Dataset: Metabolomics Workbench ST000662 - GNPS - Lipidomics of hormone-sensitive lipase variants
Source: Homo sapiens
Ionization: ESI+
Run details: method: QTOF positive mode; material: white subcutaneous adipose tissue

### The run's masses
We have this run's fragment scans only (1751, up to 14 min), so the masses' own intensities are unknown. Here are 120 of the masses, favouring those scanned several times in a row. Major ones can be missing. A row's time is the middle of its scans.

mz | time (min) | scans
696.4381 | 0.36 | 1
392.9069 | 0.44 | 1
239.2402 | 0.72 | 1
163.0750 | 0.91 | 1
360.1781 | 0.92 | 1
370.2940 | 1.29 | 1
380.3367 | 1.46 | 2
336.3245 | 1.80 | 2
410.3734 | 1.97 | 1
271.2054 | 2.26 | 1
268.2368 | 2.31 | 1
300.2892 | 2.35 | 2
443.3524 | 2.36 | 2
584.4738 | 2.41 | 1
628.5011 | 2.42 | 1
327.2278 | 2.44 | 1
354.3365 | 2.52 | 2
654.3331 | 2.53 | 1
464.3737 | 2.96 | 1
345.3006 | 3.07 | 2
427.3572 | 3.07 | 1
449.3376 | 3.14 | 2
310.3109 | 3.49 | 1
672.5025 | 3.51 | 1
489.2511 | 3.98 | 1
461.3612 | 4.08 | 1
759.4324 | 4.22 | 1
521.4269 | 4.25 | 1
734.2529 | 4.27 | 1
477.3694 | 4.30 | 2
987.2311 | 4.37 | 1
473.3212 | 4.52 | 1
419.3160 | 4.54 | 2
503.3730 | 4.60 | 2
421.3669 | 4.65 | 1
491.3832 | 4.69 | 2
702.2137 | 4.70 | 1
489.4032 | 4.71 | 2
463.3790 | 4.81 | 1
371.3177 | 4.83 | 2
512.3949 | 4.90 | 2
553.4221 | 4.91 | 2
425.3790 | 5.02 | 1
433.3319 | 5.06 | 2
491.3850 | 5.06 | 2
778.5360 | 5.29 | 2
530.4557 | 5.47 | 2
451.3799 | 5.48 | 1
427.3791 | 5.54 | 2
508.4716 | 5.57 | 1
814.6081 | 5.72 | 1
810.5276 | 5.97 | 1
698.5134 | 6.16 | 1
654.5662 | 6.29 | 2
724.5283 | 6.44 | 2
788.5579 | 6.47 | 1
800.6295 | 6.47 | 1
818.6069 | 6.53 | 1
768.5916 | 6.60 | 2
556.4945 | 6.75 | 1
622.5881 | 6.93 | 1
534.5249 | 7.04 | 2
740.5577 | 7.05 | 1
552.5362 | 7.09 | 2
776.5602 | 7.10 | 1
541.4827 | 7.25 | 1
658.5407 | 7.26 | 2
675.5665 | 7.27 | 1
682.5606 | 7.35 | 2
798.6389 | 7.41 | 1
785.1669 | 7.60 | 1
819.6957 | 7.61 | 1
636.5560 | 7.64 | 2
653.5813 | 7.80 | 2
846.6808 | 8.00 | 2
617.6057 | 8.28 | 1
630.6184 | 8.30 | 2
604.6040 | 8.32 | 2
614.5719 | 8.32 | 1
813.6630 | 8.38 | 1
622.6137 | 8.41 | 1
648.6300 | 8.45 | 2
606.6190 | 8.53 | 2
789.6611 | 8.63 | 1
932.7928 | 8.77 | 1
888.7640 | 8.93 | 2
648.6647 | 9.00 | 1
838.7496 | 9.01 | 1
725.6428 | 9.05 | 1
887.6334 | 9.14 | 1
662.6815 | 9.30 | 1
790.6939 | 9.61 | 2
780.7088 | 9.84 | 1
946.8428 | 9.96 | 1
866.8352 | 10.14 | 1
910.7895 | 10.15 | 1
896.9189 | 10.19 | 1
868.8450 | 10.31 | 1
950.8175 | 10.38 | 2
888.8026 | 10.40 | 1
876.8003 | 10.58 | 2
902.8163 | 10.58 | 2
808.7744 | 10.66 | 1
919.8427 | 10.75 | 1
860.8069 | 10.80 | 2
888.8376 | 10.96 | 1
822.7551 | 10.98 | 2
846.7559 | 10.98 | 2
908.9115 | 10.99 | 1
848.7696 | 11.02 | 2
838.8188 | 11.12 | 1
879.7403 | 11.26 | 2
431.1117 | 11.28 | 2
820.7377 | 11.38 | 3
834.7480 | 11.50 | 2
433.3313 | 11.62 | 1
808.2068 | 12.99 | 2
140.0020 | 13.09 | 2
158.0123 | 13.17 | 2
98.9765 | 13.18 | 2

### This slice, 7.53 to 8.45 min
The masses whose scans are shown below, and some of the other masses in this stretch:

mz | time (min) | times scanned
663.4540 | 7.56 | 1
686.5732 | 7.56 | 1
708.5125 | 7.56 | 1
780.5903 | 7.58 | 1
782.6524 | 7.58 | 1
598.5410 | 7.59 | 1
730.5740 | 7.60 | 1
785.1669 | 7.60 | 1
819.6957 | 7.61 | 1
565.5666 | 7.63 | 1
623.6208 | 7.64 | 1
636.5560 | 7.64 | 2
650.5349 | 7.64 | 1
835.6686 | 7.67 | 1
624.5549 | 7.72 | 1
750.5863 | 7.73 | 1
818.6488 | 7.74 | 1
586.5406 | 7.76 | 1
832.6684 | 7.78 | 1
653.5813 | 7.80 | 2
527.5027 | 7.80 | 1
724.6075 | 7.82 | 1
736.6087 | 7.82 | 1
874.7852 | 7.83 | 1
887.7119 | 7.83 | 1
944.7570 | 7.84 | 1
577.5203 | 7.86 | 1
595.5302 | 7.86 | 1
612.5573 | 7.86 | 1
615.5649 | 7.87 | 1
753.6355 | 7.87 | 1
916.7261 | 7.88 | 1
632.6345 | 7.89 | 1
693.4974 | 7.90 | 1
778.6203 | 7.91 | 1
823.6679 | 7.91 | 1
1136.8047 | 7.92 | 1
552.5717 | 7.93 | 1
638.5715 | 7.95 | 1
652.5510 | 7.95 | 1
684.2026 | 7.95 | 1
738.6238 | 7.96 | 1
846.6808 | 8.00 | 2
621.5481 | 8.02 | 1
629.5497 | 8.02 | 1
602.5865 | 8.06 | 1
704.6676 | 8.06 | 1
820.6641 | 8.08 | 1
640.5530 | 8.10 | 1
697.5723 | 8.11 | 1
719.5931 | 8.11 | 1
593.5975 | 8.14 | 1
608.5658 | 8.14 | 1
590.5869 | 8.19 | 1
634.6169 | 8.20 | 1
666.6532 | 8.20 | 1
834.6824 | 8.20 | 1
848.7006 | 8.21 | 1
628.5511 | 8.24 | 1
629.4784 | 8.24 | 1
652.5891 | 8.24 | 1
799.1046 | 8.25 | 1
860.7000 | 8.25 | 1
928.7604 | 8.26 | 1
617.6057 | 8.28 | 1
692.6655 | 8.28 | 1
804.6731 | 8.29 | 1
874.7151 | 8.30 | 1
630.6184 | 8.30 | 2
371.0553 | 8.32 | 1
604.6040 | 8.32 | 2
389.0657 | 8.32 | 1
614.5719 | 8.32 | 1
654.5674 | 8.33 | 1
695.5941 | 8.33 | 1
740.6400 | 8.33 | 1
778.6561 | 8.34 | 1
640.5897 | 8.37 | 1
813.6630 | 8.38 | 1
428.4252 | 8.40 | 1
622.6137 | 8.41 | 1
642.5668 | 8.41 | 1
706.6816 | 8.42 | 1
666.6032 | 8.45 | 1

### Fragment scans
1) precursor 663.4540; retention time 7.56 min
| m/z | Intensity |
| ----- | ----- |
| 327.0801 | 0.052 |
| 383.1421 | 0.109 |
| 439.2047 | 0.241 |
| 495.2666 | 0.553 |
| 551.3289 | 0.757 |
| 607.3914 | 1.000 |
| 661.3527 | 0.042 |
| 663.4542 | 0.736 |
C42H63O4P, seen as [M+H]+. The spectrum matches Tris(2,4-di-tert-butylphenyl)phosphate, CC(C)(C)c1ccc(OP(=O)(Oc2ccc(C(C)(C)C)cc2C(C)(C)C)Oc2ccc(C(C)(C)C)cc2C(C)(C)C)c(C(C)(C)C)c1 (MSI level 2).
Peaks:
  383.1421 = C22H24O4P+
  439.2047 = C26H32O4P+
  495.2666 = C30H40O4P+
  551.3289 = C34H48O4P+
  607.3914 = C38H56O4P+ (C4H8 lost)
  663.4542 = precursor

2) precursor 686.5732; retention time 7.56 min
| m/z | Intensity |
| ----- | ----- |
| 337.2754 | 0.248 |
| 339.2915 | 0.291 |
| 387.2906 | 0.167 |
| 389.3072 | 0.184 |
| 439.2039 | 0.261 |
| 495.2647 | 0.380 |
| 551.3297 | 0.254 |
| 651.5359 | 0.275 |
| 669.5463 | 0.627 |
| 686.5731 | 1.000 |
diacylglycerol; DG 40:6; C43H72O5; [M+NH4]+. Only the total of carbons and double bonds is known.
Peaks:
  337.2754 = C21H37O3+
  339.2915 = C21H39O3+
  387.2906 = C25H39O3+
  389.3072 = C25H41O3+
  651.5359 = C43H71O4+ (H2O + NH3 lost)
  669.5463 = C43H73O5+ (NH3 lost)
  686.5731 = precursor

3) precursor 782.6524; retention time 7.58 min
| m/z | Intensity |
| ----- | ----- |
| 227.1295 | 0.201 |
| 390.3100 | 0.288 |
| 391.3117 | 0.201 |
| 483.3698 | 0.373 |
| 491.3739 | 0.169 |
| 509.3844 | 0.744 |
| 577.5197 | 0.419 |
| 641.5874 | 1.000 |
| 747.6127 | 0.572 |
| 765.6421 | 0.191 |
The ion is C46H88NO8+.
Peaks:
  227.1295 = C12H19O4+
  391.3117 = C24H41NO3+•
  483.3698 = C28H51O6+
  509.3844 = C30H53O6+
  577.5197 = C37H69O4+
  641.5874 = C43H77O3+
  747.6127 = C46H83O7+ (H2O + NH3 lost)

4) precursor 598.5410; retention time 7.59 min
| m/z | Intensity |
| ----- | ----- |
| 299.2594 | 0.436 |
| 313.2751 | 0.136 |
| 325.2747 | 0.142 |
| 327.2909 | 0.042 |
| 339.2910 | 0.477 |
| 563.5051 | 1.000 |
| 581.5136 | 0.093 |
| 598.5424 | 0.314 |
DG 15:0_18:1, C36H68O5, [M+NH4]+; diacylglycerol by its class-specific fragments.
Peaks:
  299.2594 = C18H35O3+
  313.2751 = C19H37O3+
  325.2747 = C20H37O3+
  327.2909 = C20H39O3+
  339.2910 = C21H39O3+
  563.5051 = C36H67O4+ (H2O + NH3 lost)
  581.5136 = C36H69O5+ (NH3 lost)
  598.5424 = precursor

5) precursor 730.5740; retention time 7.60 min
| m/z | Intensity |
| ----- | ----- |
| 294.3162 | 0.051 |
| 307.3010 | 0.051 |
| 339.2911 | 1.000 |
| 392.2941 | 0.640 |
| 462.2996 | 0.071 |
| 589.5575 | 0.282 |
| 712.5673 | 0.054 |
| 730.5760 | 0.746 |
Tentatively the lipid PE O-36:2 (C41H80NO7P, [M+H]+).
Peaks:
  294.3162 = C20H40N+
  307.3010 = C21H39O+
  339.2911 = C21H39O3+
  462.2996 = C23H45NO6P+
  589.5575 = C39H73O3+
  712.5673 = C41H79NO6P+ (H2O lost)
  730.5760 = precursor

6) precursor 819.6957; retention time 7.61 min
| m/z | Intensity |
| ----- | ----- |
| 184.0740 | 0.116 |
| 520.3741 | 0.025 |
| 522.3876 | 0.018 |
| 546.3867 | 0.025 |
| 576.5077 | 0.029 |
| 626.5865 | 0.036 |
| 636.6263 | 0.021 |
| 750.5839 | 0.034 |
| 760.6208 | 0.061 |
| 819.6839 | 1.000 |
Probably PC O-38:1, C46H92NO7P, as [M+NH4]+.
Peaks:
  184.0740 = C5H15NO4P+
  520.3741 = C27H55NO6P+
  760.6208 = C43H87NO7P+ (C3H9N lost)

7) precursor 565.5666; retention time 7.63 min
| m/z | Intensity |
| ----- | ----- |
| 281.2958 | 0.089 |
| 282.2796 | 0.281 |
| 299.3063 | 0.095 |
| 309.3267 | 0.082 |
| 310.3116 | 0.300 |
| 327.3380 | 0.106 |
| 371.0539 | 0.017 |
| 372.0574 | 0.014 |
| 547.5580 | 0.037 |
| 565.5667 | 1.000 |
The ion is C36H73N2O2+. Likely class: Fatty Acyls.
Peaks:
  281.2958 = C18H37N2+
  282.2796 = C18H36NO+
  299.3063 = C18H39N2O+
  309.3267 = C20H41N2+
  310.3116 = C20H40NO+
  327.3380 = C20H43N2O+
  547.5580 = C36H71N2O+ (H2O lost)
  565.5667 = precursor

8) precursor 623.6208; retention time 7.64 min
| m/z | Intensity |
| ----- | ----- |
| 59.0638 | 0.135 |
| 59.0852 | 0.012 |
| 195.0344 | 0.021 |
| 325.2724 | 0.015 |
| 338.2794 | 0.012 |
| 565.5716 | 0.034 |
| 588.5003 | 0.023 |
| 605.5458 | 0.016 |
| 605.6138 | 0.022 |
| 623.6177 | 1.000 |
Precursor loses H2O to 605.6138. By mass alone: 59.0852 C4H11+.

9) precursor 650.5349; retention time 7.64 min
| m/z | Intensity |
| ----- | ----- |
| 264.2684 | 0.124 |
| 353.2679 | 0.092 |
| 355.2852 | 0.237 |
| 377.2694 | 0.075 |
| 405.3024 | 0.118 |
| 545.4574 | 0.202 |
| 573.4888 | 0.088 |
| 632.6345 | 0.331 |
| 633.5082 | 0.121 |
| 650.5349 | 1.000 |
Ion formula probably C39H72NO6+.
Peaks:
  264.2684 = C18H34N+
  353.2679 = C21H37O4+
  355.2852 = C21H39O4+
  377.2694 = C23H37O4+
  405.3024 = C25H41O4+
  545.4574 = C35H61O4+
  573.4888 = C37H65O4+ (C2H7NO2 lost)
  633.5082 = C39H69O6+ (NH3 lost)
  650.5349 = precursor

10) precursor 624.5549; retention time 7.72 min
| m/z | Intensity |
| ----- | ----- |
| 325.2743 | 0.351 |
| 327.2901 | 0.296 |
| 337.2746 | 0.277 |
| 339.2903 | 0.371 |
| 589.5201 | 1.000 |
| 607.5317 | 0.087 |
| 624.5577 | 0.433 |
Lipid: DG 35:2 (C38H70O5, [M+NH4]+).
Peaks:
  325.2743 = C20H37O3+
  327.2901 = C20H39O3+
  337.2746 = C21H37O3+
  339.2903 = C21H39O3+
  589.5201 = C38H69O4+ (H2O + NH3 lost)
  607.5317 = C38H71O5+ (NH3 lost)
  624.5577 = precursor

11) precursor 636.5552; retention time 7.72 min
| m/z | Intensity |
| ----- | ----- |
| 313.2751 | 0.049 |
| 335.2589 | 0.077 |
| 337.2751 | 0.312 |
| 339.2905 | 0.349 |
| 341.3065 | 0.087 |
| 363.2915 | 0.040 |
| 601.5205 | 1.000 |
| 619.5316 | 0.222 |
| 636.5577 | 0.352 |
The fragments point to diacylglycerol: DG 18:1_18:2, C39H70O5, [M+NH4]+.
Peaks:
  313.2751 = C19H37O3+
  335.2589 = C21H35O3+
  337.2751 = C21H37O3+
  339.2905 = C21H39O3+
  341.3065 = C21H41O3+
  363.2915 = C23H39O3+
  601.5205 = C39H69O4+ (H2O + NH3 lost)
  619.5316 = C39H71O5+ (NH3 lost)
  636.5577 = precursor

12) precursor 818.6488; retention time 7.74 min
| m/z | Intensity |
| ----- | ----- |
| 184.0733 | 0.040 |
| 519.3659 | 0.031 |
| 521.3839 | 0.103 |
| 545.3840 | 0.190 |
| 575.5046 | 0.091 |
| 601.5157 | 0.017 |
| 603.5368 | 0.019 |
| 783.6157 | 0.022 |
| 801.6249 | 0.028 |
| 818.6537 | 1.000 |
Precursor loses NH3 to 801.6249, H2O + NH3 to 783.6157.

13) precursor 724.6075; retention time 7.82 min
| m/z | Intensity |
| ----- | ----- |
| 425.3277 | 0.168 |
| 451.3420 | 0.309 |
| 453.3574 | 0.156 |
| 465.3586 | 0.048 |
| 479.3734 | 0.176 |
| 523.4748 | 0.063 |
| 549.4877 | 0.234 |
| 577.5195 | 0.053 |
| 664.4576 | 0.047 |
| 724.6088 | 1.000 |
Ion formula probably C43H82NO7+.
Peaks:
  425.3277 = C25H45O5+
  451.3420 = C27H47O5+
  453.3574 = C27H49O5+
  465.3586 = C28H49O5+
  479.3734 = C29H51O5+
  523.4748 = C33H63O4+
  549.4877 = C35H65O4+
  577.5195 = C37H69O4+
  724.6088 = precursor

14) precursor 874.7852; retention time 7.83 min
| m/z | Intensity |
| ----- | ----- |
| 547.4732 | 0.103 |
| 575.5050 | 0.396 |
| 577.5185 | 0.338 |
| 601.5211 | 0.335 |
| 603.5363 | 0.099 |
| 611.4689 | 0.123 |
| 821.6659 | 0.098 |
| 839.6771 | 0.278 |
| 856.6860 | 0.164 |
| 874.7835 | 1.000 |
triacylglycerol; TG 52:3; C55H100O6; [M+NH4]+. Only the total of carbons and double bonds is known.
Peaks:
  547.4732 = C35H63O4+
  575.5050 = C37H67O4+
  577.5185 = C37H69O4+
  601.5211 = C39H69O4+
  603.5363 = C39H71O4+
  874.7835 = precursor

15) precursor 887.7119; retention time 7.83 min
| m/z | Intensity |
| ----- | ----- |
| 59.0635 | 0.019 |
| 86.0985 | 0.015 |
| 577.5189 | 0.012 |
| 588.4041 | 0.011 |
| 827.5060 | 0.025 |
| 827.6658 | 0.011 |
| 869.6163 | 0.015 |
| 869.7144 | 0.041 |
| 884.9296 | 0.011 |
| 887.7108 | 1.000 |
Ion formula probably C53H95N2O8+. This ion alone may not settle the call.

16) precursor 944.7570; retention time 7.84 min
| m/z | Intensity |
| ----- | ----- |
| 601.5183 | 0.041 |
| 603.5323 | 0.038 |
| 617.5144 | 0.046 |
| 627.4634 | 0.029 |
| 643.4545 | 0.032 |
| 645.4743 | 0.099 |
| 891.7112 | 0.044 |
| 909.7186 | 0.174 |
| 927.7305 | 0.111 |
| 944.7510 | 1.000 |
Ion formula probably C57H102NO9+.
Peaks:
  601.5183 = C39H69O4+
  603.5323 = C39H71O4+
  617.5144 = C39H69O5+
  627.4634 = C39H63O6+
  643.4545 = C39H63O7+
  645.4743 = C39H65O7+
  891.7112 = C57H95O7+ (2 H2O + NH3 lost)
  909.7186 = C57H97O8+ (H2O + NH3 lost)
  927.7305 = C57H99O9+ (NH3 lost)
  944.7510 = precursor

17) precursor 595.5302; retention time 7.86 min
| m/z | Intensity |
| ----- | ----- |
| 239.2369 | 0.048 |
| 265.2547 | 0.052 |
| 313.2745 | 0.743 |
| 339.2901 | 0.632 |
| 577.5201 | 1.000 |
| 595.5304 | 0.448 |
Ion formula probably C37H71O5+.
Peaks:
  239.2369 = C16H31O+
  265.2547 = C18H33O+
  313.2745 = C19H37O3+
  339.2901 = C21H39O3+
  577.5201 = C37H69O4+ (H2O lost)
  595.5304 = precursor

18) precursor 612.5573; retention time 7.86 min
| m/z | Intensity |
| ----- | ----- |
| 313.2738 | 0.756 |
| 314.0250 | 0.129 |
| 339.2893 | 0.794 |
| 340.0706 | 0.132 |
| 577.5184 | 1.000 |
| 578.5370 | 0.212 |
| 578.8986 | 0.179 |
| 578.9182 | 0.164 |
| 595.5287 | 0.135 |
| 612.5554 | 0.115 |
Level 3: DG 16:0_18:1 | C37H70O5 | [M+NH4]+.
Peaks:
  313.2738 = C19H37O3+
  339.2893 = C21H39O3+
  577.5184 = C37H69O4+ (H2O + NH3 lost)
  595.5287 = C37H71O5+ (NH3 lost)
  612.5554 = precursor

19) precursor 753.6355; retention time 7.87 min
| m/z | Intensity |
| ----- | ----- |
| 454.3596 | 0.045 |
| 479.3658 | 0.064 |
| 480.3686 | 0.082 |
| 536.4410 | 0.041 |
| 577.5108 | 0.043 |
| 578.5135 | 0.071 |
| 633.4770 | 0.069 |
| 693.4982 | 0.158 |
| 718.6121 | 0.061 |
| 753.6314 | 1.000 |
Ion formula probably C44H85N2O7+. This ion alone may not settle the call.

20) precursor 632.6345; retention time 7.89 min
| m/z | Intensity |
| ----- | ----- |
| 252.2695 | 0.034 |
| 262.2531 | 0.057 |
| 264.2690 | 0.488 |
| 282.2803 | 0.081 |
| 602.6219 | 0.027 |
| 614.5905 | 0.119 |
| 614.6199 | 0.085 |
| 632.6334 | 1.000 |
The ion is C42H82NO2+.
Peaks:
  252.2695 = C17H34N+
  262.2531 = C18H32N+
  264.2690 = C18H34N+
  282.2803 = C18H36NO+
  602.6219 = C41H80NO+ (CH2O lost)
  632.6334 = precursor

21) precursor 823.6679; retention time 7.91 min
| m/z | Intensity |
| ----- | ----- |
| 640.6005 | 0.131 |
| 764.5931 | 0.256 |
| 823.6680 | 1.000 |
Ion C46H93N2NaO6P+, likely [M+Na]+ of C46H93N2O6P; structure open.
Peaks:
  764.5931 = C43H84NNaO6P+ (C3H9N lost)
  823.6680 = precursor

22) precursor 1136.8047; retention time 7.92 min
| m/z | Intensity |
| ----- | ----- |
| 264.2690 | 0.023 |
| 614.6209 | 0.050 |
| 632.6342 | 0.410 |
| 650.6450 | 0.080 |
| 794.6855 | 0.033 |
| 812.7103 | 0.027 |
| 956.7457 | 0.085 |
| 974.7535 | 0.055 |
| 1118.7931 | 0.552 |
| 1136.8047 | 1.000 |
Ion C60H114NO18+, likely [M+H]+ of C60H113NO18; structure open.
Possible structures for C60H113NO18 [M+H]+ (probability):
  CCCCCCCCCCCCCC=CC(O)C(COC1OC(COC2OC(CO)C(OC3OC(CO)C(O)C(O)C3O)C(O)C2O)C(O)C(O)C1O)NC(=O)CCCCCCCCCCCCCCCCCCCCCCC: 23%
  CCCCCCCCCCCCCC=CC(O)C(COC1OC(CO)C(O)C(OC2OC(CO)C(O)C(O)C2O)C1OC1OC(CO)C(O)C(O)C1O)NC(=O)CCCCCCCCCCCCCCCCCCCCCCC: 12%
  CCCCCCCCCCCCCC=CC(O)C(COC1OC(CO)C(OC2OC(CO)C(OC3OC(CO)C(O)C(O)C3O)C(O)C2O)C(O)C1O)NC(=O)CCCCCCCCCCCCCCCCCCCCCCC: 12%
  iGb3Cer d18:1/24:0, CCCCCCCCCCCCCC=CC(O)C(COC1OC(CO)C(OC2OC(CO)C(O)C(OC3OC(CO)C(O)C(O)C3O)C2O)C(O)C1O)NC(=O)CCCCCCCCCCCCCCCCCCCCCCC: 5%
  something else: 48%
Peaks:
  264.2690 = C18H34N+
  632.6342 = C42H82NO2+
  650.6450 = C42H84NO3+
  794.6855 = C48H92NO7+
  956.7457 = C54H102NO12+
  974.7535 = C54H104NO13+
  1118.7931 = C60H112NO17+ (H2O lost)
  1136.8047 = precursor

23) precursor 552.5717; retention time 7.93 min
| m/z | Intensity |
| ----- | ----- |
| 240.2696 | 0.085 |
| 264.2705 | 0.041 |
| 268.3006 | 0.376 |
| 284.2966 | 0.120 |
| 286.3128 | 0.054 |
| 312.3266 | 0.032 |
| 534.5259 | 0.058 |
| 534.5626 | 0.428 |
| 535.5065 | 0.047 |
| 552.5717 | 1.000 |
Ion C36H74NO2+, likely [M+H]+ of C36H73NO2; structure open.
Peaks:
  240.2696 = C16H34N+
  264.2705 = C18H34N+
  268.3006 = C18H38N+
  284.2966 = C18H38NO+
  286.3128 = C18H40NO+
  312.3266 = C20H42NO+
  534.5626 = C36H72NO+ (H2O lost)
  552.5717 = precursor

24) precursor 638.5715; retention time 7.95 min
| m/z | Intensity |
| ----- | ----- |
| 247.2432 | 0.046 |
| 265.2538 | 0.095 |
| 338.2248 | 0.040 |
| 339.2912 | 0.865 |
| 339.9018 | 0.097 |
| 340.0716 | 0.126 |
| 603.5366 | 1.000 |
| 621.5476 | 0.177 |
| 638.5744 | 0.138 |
[M+NH4]+ of DG 18:1_18:1, C39H72O5 (rule-based lipid annotation).
Peaks:
  247.2432 = C18H31+
  265.2538 = C18H33O+
  339.2912 = C21H39O3+
  603.5366 = C39H71O4+ (H2O + NH3 lost)
  621.5476 = C39H73O5+ (NH3 lost)
  638.5744 = precursor

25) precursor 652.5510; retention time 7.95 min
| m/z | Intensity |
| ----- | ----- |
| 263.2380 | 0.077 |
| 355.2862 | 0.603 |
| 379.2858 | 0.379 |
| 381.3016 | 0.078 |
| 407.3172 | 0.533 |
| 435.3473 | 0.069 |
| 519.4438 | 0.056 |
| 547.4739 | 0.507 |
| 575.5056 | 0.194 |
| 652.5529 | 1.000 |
triacylglycerol; TG 36:2; C39H70O6; [M+NH4]+. Only the total of carbons and double bonds is known.
Peaks:
  263.2380 = C18H31O+
  355.2862 = C21H39O4+
  379.2858 = C23H39O4+
  381.3016 = C23H41O4+
  407.3172 = C25H43O4+
  435.3473 = C27H47O4+
  519.4438 = C33H59O4+
  547.4739 = C35H63O4+
  575.5056 = C37H67O4+ (C2H7NO2 lost)
  652.5529 = precursor

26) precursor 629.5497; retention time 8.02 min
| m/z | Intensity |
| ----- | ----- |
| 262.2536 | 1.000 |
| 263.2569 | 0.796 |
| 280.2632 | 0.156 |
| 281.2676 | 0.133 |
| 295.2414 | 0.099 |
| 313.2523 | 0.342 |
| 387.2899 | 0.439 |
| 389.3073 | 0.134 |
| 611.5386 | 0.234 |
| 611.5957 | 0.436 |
The ion is C41H73O4+.

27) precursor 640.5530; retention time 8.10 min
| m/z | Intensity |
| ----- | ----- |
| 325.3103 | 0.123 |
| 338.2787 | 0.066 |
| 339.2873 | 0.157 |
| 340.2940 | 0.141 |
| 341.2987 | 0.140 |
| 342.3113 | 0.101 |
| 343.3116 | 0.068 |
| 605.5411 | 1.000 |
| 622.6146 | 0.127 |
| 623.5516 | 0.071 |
Ion formula probably C38H74NO6+.
Peaks:
  325.3103 = C21H41O2+
  605.5411 = C38H71NO4+•

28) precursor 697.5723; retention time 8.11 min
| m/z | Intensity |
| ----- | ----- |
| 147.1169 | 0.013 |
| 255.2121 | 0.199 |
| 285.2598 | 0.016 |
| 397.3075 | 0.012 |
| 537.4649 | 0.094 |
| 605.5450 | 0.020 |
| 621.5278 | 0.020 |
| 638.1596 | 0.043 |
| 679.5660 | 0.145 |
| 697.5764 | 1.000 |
Ion formula probably C45H77O5+.
Peaks:
  147.1169 = C11H15+
  255.2121 = C19H27+
  285.2598 = C21H33+
  537.4649 = C37H61O2+
  621.5278 = C42H69O3+ (C3H8O2 lost)
  679.5660 = C45H75O4+ (H2O lost)
  697.5764 = precursor

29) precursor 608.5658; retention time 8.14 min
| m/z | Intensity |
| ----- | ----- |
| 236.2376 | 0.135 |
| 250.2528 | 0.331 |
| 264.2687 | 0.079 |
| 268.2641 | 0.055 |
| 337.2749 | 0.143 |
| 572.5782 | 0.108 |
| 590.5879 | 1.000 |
The ion is C38H74NO4+. Some main peaks are unassigned, so the spectrum may be mixed.

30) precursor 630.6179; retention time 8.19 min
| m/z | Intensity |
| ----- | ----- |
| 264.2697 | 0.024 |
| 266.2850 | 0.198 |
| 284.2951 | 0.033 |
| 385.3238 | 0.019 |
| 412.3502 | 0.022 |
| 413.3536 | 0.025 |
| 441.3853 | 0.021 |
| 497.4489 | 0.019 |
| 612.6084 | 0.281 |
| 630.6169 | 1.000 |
[M+H]+ of C42H79NO2; probably N-(3-hydroxyoctadec-4-en-2-yl)tetracosa-2,4-dienamide, CCCCCCCCCCCCCC=CC(O)C(C)NC(=O)C=CC=CCCCCCCCCCCCCCCCCCCC or a near isomer.
Peaks:
  264.2697 = C18H34N+
  266.2850 = C18H36N+
  284.2951 = C18H38NO+
  612.6084 = C42H78NO+ (H2O lost)
  630.6169 = precursor

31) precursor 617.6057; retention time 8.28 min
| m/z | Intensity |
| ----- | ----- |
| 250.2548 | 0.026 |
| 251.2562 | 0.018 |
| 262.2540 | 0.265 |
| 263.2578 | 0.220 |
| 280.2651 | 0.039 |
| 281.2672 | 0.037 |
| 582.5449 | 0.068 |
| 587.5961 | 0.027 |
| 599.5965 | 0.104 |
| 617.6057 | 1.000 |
Precursor loses H2O to 599.5965, CH2O to 587.5961.

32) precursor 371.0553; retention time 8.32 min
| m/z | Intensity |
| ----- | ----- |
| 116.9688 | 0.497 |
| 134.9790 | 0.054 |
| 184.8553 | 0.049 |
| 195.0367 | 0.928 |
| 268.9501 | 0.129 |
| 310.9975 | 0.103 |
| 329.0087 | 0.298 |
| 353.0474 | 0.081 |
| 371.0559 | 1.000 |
Reads as metal adduct ion.

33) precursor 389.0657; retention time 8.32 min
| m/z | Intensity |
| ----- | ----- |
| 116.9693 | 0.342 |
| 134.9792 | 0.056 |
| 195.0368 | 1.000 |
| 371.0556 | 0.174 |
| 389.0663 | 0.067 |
Possibly a dimer of the ion at 195.0368. Tentative formulas, best first: C19H13F3N2O2P+, score 0.83. If right, neutral C19H12F3N2O2P, [M+H]+. Precursor loses H2O to 371.0556.

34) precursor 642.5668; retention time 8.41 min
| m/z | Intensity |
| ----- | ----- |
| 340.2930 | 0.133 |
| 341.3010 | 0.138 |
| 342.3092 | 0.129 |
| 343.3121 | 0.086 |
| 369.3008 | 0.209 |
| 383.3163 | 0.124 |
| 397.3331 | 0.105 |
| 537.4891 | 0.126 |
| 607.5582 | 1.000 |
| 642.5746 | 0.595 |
Tentative formulas, best first: C38H76NO6+, score 0.48.

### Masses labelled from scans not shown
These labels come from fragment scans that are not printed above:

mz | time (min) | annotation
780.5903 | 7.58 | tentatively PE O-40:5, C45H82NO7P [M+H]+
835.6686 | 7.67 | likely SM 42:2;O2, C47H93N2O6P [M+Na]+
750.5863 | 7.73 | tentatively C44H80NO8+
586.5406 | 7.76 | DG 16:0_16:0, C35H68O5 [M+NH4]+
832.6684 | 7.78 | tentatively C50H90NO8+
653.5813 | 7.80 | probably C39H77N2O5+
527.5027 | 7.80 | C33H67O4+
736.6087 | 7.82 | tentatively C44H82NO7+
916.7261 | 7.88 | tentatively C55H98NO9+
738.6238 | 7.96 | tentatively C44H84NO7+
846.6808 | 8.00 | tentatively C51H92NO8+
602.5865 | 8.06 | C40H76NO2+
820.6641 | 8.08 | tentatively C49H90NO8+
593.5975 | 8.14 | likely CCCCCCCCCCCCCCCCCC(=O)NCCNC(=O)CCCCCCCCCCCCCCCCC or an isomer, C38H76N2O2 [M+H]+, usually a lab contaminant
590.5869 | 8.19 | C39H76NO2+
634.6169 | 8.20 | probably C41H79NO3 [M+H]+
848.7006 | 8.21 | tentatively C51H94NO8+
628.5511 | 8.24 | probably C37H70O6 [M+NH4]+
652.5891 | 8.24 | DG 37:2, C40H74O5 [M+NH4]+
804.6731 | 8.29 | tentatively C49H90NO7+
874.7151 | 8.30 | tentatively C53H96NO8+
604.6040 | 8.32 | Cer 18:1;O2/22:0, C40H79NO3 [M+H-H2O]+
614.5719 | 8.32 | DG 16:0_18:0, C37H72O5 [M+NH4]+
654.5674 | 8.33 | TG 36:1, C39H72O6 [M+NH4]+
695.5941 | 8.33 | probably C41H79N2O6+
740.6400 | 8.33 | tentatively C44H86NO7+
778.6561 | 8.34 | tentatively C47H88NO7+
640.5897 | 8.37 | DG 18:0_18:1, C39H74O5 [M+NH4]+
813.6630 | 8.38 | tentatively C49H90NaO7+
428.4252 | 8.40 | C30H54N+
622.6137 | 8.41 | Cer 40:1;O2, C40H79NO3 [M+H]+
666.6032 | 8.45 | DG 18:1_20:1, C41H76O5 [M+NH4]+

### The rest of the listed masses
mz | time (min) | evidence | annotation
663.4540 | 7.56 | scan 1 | putatively Tris(2,4-di-tert-butylphenyl)phosphate, C42H63O4P [M+H]+, usually a lab contaminant
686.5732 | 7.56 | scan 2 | DG 40:6, C43H72O5 [M+NH4]+
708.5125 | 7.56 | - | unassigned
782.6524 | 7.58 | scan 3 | C46H88NO8+
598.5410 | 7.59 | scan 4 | DG 15:0_18:1, C36H68O5 [M+NH4]+
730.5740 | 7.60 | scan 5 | tentatively PE O-36:2, C41H80NO7P [M+H]+
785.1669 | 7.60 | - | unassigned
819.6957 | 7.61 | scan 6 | likely PC O-38:1, C46H92NO7P [M+NH4]+
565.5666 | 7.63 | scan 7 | C36H73N2O2+
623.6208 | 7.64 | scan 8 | unassigned
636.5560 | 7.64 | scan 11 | DG 18:1_18:2, C39H70O5 [M+NH4]+
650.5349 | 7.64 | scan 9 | tentatively C39H72NO6+
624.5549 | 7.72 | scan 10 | DG 35:2, C38H70O5 [M+NH4]+
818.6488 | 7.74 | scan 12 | unassigned
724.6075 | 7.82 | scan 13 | tentatively C43H82NO7+
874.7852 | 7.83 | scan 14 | TG 52:3, C55H100O6 [M+NH4]+
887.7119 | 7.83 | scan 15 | tentatively C53H95N2O8+
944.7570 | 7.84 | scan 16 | tentatively C57H102NO9+
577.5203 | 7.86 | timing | probably [M+H-H2O]+ of the molecule that gives 612.5573 (DG 16:0_18:1)
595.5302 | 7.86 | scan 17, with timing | probably [M+H]+ of the molecule that gives 612.5573 (DG 16:0_18:1)
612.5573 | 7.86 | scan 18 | DG 16:0_18:1, C37H70O5 [M+NH4]+
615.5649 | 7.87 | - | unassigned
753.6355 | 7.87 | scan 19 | tentatively C44H85N2O7+
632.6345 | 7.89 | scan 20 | C42H82NO2+
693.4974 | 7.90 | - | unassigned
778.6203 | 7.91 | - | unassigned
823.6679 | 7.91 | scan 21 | probably C46H93N2O6P [M+Na]+
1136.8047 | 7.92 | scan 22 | probably C60H113NO18 [M+H]+
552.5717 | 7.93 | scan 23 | probably C36H73NO2 [M+H]+
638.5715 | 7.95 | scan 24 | DG 18:1_18:1, C39H72O5 [M+NH4]+
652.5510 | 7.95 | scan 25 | TG 36:2, C39H70O6 [M+NH4]+
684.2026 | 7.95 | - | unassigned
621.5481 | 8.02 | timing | probably [M+H]+ of the molecule that gives 638.5715 (DG 18:1_18:1)
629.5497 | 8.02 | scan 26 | probably C41H73O4+
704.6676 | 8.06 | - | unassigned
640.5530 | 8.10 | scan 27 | tentatively C38H74NO6+
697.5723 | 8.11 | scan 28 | tentatively C45H77O5+
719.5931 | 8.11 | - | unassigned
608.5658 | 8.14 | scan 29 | probably C38H74NO4+ (the spectrum may be mixed)
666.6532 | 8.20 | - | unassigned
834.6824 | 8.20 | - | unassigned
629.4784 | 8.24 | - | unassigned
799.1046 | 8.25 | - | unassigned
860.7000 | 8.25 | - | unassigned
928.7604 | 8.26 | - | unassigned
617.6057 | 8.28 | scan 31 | unassigned
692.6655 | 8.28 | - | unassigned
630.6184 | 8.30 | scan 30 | likely N-(3-hydroxyoctadec-4-en-2-yl)tetracosa-2,4-dienamide or an isomer, C42H79NO2 [M+H]+
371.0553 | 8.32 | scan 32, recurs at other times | probably a metal adduct ion (perhaps background, or a peak's tail)
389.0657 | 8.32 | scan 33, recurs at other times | unassigned (perhaps background, or a peak's tail)
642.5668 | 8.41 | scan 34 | unassigned
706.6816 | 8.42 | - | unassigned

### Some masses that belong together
- At 7.86 min, 3 masses probably come from one molecule, DG 16:0_18:1 (C37H70O5): 612.5573 [M+NH4]+, 595.5302 [M+H]+ and 577.5203 [M+H-H2O]+.
- At 7.95 min, 2 masses probably come from one molecule, DG 18:1_18:1 (C39H72O5): 638.5715 [M+NH4]+ and 621.5481 [M+H]+.